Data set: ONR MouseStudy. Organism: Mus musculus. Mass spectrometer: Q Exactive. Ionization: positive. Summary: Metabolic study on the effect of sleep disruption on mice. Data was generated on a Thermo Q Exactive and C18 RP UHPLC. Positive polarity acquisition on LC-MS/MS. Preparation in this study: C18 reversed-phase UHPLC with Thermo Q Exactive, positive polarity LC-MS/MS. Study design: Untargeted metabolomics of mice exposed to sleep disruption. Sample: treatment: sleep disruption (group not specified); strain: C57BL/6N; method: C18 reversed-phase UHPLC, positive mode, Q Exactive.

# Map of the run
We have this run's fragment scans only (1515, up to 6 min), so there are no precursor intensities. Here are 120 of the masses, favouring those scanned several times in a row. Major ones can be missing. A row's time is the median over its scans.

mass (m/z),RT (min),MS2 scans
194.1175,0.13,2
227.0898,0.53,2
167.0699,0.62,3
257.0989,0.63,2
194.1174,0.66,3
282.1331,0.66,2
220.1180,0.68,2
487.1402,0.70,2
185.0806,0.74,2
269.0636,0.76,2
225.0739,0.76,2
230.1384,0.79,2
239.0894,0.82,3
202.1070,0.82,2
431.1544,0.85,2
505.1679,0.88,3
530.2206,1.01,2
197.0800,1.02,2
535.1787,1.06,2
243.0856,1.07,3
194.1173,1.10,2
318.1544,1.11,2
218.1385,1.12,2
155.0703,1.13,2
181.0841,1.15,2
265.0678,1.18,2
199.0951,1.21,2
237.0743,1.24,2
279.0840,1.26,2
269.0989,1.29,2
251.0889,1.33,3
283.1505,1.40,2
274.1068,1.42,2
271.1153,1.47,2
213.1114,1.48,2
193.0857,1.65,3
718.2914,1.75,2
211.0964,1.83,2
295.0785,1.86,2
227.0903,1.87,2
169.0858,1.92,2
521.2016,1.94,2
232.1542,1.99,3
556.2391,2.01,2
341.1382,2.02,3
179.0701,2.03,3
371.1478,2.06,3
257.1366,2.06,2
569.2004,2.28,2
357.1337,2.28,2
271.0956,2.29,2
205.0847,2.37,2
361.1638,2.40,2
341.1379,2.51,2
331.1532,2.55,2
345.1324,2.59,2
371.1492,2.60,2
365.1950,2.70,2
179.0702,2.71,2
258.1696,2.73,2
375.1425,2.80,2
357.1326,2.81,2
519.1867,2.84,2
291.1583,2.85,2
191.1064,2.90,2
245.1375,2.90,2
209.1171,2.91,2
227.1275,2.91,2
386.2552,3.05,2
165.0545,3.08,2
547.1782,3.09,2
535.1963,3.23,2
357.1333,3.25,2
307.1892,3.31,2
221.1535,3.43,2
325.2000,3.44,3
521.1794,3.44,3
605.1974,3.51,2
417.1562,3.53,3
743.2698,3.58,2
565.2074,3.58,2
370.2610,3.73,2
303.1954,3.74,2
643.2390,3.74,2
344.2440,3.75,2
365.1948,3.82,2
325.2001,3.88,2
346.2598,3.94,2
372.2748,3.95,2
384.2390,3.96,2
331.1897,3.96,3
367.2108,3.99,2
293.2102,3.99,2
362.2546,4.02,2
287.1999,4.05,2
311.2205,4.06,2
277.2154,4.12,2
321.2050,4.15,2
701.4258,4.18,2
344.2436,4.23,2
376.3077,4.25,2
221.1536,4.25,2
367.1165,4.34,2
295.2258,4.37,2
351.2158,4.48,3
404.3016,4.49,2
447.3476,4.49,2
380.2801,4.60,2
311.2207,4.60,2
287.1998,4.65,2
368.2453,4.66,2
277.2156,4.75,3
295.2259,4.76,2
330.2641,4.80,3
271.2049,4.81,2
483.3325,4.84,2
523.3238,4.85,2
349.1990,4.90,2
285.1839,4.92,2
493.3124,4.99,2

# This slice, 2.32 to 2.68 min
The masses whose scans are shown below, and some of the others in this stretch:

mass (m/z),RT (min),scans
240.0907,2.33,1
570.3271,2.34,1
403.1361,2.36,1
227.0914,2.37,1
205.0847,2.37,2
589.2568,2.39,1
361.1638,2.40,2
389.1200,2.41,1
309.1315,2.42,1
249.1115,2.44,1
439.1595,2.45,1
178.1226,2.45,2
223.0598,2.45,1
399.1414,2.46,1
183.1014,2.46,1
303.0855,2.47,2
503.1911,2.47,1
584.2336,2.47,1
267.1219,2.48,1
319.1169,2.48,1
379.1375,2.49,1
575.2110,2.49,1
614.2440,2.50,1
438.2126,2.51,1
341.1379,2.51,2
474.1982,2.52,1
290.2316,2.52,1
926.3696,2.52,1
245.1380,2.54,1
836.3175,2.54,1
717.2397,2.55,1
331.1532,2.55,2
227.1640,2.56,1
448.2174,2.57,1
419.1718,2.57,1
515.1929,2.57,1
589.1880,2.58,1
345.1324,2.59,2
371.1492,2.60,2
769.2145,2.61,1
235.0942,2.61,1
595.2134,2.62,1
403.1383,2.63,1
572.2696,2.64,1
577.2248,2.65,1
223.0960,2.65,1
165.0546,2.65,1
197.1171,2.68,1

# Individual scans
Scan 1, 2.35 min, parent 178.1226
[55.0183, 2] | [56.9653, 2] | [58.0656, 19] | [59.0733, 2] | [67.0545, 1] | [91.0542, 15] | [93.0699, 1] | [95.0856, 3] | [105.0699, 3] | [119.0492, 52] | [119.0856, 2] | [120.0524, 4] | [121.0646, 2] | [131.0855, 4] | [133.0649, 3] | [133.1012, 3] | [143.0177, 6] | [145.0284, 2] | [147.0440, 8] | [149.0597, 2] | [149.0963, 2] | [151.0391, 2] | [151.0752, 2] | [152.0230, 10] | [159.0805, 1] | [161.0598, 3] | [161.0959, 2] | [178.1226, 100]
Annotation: The ion is C11H16NO+.
Ranked candidates for C11H16NO [M]+: (2-formylphenyl)methyl-trimethylazanium, C[N+](C)(C)Cc1ccccc1C=O: 16%; trimethyl(phenacyl)azanium, C[N+](C)(C)CC(=O)c1ccccc1: 9%; (3-formylphenyl)methyl-trimethylazanium, C[N+](C)(C)Cc1cccc(C=O)c1: 6%; other: 69%

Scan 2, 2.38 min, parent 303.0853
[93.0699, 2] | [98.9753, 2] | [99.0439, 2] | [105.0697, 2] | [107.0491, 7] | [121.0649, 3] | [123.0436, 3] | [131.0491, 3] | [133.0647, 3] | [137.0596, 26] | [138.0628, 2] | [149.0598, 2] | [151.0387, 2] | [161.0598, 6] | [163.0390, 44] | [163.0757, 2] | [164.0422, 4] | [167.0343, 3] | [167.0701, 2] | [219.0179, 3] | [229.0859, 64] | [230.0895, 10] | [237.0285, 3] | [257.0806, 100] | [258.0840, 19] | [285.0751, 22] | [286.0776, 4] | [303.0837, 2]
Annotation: Likely formula C16H14O6 ([M+H]+, ion C16H15O6+).

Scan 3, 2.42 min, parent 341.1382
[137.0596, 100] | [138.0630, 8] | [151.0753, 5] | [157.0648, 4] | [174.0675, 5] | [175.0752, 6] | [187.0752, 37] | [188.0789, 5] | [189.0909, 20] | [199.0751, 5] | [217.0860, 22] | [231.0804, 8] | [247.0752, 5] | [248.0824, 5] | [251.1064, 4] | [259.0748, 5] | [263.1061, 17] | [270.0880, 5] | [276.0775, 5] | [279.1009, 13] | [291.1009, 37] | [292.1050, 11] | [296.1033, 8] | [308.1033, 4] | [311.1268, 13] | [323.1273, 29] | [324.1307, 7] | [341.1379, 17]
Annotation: The ion is C20H21O5+.

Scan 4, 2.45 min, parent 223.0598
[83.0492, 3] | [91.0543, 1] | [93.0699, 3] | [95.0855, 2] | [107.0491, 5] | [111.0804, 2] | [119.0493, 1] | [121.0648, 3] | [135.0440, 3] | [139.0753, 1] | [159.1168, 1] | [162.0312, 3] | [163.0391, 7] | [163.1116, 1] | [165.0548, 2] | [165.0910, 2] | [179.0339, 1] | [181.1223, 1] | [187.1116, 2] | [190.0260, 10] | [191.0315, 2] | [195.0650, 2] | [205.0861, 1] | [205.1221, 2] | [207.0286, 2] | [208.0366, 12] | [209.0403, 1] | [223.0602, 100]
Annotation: Likely formula C11H10O5 ([M+H]+, ion C11H11O5+).
Ranked candidates for C11H10O5 [M+H]+: Fraxidin, COc1cc2ccc(=O)oc2c(O)c1OC: 5%; Isofraxidin, COc1cc2ccc(=O)oc2c(OC)c1O: 5%; other: 90%

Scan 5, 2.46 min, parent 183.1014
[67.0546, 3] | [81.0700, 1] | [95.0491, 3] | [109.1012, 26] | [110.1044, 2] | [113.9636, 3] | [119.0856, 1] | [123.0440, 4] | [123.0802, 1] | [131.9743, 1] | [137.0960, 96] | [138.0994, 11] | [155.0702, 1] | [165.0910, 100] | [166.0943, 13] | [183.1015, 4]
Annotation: The ion is C10H15O3+. Possibly formed in the source.

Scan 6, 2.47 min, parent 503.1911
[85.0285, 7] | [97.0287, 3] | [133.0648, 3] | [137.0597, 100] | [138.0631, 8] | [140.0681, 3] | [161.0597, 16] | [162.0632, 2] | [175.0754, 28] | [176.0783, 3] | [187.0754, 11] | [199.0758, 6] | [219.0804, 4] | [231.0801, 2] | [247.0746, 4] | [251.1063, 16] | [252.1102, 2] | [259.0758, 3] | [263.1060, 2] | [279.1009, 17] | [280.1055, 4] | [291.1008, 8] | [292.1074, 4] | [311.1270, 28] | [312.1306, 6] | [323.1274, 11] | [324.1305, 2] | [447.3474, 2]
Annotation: The ion is C26H31O10+.

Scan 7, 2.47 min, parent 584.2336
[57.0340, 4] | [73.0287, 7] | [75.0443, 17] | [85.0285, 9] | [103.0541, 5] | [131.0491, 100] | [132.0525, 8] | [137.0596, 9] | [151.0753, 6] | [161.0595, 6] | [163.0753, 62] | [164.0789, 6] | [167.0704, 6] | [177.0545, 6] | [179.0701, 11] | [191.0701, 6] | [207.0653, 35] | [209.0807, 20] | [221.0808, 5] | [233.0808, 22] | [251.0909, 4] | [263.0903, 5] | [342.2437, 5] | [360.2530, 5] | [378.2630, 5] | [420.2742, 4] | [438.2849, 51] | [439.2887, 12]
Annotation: Likely formula C27H34O13 ([M+NH4]+, ion C27H38NO13+).
Ranked candidates for C27H34O13 [M+NH4]+: COc1cc(C2OCC3(O)C(c4cc(OC)c(OC5OC(CO)C(O)C(O)C5O)c(OC)c4)OCC23)ccc1O (in silico): 9%; Fraxiresinol 1-O-glucoside, COc1cc(C2OCC3(OC4OC(CO)C(O)C(O)C4O)C(c4cc(OC)c(O)c(OC)c4)OCC23)ccc1O: 8%; COc1cc(C2OCC3C(c4cc(OC)c(OC5OC(CO)C(O)C(O)C5O)c(OC)c4)OCC23O)ccc1O (in silico): 3%; other: 80%

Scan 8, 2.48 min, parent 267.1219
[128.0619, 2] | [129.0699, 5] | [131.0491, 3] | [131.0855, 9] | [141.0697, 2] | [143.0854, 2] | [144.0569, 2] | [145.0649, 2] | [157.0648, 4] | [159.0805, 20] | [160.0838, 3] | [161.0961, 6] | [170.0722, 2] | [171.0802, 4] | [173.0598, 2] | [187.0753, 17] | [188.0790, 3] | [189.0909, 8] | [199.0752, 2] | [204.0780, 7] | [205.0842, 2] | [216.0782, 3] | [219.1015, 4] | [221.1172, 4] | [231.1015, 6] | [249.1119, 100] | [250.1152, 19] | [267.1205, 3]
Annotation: Likely formula C14H18O5 ([M+H]+, ion C14H19O5+).

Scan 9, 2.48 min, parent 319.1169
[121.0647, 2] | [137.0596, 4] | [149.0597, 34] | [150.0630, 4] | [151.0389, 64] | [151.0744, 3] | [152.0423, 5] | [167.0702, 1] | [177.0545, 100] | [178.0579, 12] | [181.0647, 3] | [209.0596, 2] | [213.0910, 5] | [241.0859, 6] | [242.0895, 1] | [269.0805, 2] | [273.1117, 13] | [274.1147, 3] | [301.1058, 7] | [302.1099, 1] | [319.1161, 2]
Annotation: Likely formula C17H18O6 ([M+H]+, ion C17H19O6+).
Ranked candidates for C17H18O6 [M+H]+: COc1cc(C(=O)C(CO)c2ccc(O)c(OC)c2)ccc1O: 41%; Erone, COc1cc(C(=O)C(CO)Oc2ccccc2OC)ccc1O: 18%; COc1ccc(C(=O)C(O)Cc2ccc(O)c(OC)c2)c(O)c1: 7%; COc1ccc(O)c(C(=O)C(CO)c2ccc(OC)c(O)c2)c1: 4%; other: 30%

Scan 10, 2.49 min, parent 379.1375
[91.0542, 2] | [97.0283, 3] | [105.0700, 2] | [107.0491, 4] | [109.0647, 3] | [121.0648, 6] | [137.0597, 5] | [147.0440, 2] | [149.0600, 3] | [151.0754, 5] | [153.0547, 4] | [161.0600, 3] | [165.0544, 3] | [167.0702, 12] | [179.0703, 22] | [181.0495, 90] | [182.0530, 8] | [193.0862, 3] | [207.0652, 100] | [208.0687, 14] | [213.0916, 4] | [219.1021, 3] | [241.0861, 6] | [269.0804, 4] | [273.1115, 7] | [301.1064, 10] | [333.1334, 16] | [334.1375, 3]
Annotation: Likely formula C19H22O8 ([M+H]+, ion C19H23O8+).
Ranked candidates for C19H22O8 [M+H]+: COc1cc(C(=O)C(CO)c2cc(OC)c(O)c(OC)c2)cc(OC)c1O: 18%; COc1cc(C(=O)C(CO)Oc2c(OC)cccc2OC)cc(OC)c1O: 7%; other: 75%

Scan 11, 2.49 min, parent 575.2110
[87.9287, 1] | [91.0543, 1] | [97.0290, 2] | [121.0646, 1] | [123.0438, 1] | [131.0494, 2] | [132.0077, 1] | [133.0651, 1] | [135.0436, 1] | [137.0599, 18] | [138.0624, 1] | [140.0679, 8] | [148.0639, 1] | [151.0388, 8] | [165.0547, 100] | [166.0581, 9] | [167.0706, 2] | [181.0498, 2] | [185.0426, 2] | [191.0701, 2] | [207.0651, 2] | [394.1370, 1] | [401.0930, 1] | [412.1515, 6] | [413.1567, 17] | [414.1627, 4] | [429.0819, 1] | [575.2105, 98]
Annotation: Likely formula C27H36O12 ([M+Na]+, ion C27H36NaO12+).

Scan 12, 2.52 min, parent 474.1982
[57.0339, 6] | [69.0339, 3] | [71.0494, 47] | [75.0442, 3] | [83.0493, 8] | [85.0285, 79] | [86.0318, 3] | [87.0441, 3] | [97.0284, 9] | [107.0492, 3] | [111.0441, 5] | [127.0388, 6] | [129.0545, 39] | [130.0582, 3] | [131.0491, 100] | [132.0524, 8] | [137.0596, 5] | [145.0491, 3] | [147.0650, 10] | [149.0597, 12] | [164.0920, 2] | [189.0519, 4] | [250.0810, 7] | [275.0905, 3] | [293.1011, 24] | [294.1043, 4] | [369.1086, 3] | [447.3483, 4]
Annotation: Likely formula C21H28O11 ([M+NH4]+, ion C21H32NO11+). Class: Cinnamic acids and derivatives.

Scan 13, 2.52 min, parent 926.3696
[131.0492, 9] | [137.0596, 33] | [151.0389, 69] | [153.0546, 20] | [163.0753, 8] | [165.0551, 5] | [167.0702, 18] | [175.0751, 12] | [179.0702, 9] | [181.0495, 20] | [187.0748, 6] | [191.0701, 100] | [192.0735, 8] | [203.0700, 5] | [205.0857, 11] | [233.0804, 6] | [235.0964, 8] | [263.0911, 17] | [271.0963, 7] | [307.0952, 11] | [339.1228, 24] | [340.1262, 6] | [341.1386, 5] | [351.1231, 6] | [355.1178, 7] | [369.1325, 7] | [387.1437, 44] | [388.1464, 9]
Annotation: Fragments: 191.0701 C11H11O3+, 151.0389 C8H7O3+. Likely formula C43H56O21 ([M+NH4]+, ion C43H60NO21+).

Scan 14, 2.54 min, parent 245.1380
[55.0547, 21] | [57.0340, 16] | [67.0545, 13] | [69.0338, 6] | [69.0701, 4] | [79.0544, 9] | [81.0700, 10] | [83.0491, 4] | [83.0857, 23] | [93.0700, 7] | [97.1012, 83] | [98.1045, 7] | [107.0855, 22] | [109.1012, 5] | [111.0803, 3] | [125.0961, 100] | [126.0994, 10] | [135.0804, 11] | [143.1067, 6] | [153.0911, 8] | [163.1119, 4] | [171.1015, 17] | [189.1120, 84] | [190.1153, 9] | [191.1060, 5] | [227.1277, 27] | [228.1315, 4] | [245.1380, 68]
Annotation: The ion is C12H21O5+.

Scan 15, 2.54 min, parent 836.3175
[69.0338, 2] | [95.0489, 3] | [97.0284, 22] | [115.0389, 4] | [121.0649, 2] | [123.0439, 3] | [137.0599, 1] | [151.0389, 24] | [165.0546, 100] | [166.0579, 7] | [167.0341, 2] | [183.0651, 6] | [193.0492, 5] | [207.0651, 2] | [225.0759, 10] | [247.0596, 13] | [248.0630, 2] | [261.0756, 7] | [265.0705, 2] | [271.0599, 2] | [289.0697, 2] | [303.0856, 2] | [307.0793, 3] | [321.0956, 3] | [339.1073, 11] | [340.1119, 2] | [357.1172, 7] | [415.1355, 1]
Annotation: Likely formula C36H50O21 ([M+NH4]+, ion C36H54NO21+).

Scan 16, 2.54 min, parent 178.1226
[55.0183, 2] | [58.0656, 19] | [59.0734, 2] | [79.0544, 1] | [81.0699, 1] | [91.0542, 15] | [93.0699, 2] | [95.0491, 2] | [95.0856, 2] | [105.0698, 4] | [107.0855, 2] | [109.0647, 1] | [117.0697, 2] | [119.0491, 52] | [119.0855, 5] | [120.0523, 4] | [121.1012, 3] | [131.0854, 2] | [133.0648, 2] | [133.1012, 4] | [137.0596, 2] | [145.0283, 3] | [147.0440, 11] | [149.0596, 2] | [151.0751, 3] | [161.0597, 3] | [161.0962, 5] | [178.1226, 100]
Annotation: Peaks explained: 119.0491 C8H7O+, 58.0656 C3H8N+. The ion is C11H16NO+.
Ranked candidates for C11H16NO [M]+: (2-formylphenyl)methyl-trimethylazanium, C[N+](C)(C)Cc1ccccc1C=O: 16%; trimethyl(phenacyl)azanium, C[N+](C)(C)CC(=O)c1ccccc1: 9%; (3-formylphenyl)methyl-trimethylazanium, C[N+](C)(C)Cc1cccc(C=O)c1: 6%; other: 69%

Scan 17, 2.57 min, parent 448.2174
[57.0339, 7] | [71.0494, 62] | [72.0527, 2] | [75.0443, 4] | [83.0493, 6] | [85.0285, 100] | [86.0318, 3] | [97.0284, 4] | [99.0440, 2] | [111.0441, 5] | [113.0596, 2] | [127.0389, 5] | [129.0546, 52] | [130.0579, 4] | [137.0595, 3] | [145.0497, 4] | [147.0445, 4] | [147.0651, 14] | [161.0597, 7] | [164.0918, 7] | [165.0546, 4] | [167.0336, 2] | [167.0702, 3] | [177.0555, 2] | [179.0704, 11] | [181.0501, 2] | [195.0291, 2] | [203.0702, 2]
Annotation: Tentatively CC1OC(OC2C(O)C(CO)OC(OCCc3ccccc3)C2O)C(O)C(O)C1O or a related isomer (C20H30O10, [M+NH4]+). Class: Organooxygen compounds.

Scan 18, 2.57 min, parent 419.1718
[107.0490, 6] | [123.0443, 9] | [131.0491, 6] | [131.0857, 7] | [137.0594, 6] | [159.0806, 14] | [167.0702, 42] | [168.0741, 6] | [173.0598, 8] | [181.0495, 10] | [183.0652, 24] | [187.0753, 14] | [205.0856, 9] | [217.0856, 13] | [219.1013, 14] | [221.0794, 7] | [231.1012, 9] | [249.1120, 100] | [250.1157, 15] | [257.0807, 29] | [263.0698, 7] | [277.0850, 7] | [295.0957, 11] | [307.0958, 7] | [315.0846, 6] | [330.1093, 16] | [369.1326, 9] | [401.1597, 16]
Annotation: Fragment formulas: 257.0807 C15H13O4+, 249.1120 C14H17O4+, 167.0702 C9H11O3+. Likely formula C22H26O8 ([M+H]+, ion C22H27O8+).
Ranked candidates for C22H26O8 [M+H]+: syringaresinol, COc1cc(C2OCC3C(c4cc(OC)c(O)c(OC)c4)OCC23)cc(OC)c1O: 8%; COc1cc2c(c(OC)c1O)C1c3c(cc(OC)c(O)c3OC)OCC(C2)C1CO: 6%; other: 86%

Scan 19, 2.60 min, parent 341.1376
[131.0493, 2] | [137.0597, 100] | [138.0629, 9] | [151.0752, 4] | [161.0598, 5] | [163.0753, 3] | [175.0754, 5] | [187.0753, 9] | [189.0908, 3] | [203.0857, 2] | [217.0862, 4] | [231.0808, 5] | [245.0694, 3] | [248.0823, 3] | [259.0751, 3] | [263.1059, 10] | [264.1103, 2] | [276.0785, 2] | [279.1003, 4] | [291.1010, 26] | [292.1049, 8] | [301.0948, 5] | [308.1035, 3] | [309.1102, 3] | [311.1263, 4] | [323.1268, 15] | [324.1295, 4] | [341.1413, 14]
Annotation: Assigned ions: 323.1268 C20H19O4+, 291.1010 C19H15O3+, 263.1059 C18H15O2+, 187.0753 C12H11O2+. The ion is C20H21O5+.
Ranked candidates for C20H22O6 [M+H-H2O]+: pinoresinol, COc1cc(C2OCC3C(c4ccc(O)c(OC)c4)OCC23)ccc1O: 35%; Dehydrodiconiferyl alcohol, COc1cc(C2Oc3c(OC)cc(C=CCO)cc3C2CO)ccc1O: 3%; other: 62%

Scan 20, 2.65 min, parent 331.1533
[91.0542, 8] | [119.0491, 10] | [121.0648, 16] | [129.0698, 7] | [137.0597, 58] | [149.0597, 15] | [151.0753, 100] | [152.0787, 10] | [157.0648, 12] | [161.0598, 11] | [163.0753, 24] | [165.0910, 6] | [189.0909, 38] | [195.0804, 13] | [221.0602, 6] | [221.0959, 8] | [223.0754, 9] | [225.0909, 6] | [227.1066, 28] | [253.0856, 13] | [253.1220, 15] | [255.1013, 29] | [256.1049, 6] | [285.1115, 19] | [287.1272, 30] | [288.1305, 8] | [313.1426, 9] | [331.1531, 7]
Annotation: The ion is C19H23O5+.

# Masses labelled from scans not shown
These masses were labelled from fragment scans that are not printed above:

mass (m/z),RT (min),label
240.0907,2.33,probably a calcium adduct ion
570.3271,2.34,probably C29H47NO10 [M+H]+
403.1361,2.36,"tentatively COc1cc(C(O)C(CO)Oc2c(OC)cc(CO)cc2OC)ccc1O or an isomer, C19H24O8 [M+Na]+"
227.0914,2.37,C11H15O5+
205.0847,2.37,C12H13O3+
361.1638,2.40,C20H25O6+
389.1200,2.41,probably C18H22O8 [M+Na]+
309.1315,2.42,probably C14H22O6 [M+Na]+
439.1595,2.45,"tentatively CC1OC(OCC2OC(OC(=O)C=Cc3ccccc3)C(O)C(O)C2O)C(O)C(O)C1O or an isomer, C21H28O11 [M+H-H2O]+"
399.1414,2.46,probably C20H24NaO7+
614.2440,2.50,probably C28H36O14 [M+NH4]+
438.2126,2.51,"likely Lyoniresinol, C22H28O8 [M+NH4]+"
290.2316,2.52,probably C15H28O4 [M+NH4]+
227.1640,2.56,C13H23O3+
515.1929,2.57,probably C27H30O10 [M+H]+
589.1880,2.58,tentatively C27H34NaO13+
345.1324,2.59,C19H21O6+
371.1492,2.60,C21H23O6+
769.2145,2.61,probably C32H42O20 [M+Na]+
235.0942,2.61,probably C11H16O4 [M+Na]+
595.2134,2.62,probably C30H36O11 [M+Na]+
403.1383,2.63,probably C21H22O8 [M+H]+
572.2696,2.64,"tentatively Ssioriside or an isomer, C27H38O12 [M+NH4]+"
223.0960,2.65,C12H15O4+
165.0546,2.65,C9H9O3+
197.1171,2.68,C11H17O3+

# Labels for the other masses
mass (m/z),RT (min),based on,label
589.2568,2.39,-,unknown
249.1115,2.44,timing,probably [M+H-H2O]+ of the molecule that gives 267.1219 (C14H18O5)
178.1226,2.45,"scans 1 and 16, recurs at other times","C11H16NO+ (perhaps background, or a peak's tail)"
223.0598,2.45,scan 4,probably C11H10O5 [M+H]+
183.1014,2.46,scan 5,C10H15O3+
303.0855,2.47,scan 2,probably C16H14O6 [M+H]+
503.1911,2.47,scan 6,C26H31O10+
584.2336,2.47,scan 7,probably C27H34O13 [M+NH4]+
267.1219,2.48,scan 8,probably C14H18O5 [M+H]+
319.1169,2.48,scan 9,probably C17H18O6 [M+H]+
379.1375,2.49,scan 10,probably C19H22O8 [M+H]+
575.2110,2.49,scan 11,probably C27H36O12 [M+Na]+
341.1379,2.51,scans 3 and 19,C20H21O5+
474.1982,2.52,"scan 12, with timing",probably [M+NH4]+ of the molecule that gives 439.1595 (C21H28O11)
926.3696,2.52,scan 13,probably C43H56O21 [M+NH4]+
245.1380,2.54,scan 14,C12H21O5+
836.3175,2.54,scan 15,probably C36H50O21 [M+NH4]+
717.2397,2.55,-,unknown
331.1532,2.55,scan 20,C19H23O5+
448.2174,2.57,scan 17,"tentatively CC1OC(OC2C(O)C(CO)OC(OCCc3ccccc3)C2O)C(O)C(O)C1O or an isomer, C20H30O10 [M+NH4]+"
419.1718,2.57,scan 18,probably C22H26O8 [M+H]+
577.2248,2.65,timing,probably [M+Na]+ of the molecule that gives 572.2696 (tentatively Ssioriside or an isomer)

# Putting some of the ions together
- At 2.45 min, 2 masses probably come from one molecule, tentatively CC1OC(OCC2OC(OC(=O)C=Cc3ccccc3)C(O)C(O)C2O)C(O)C(O)C1O or an isomer (C21H28O11): 439.1595 [M+H-H2O]+ and 474.1982 [M+NH4]+.
- At 2.48 min, 2 masses probably come from one molecule, C14H18O5: 267.1219 [M+H]+ and 249.1115 [M+H-H2O]+.
- At 2.64 min, 2 masses probably come from one molecule, tentatively Ssioriside or an isomer (C27H38O12): 572.2696 [M+NH4]+ and 577.2248 [M+Na]+.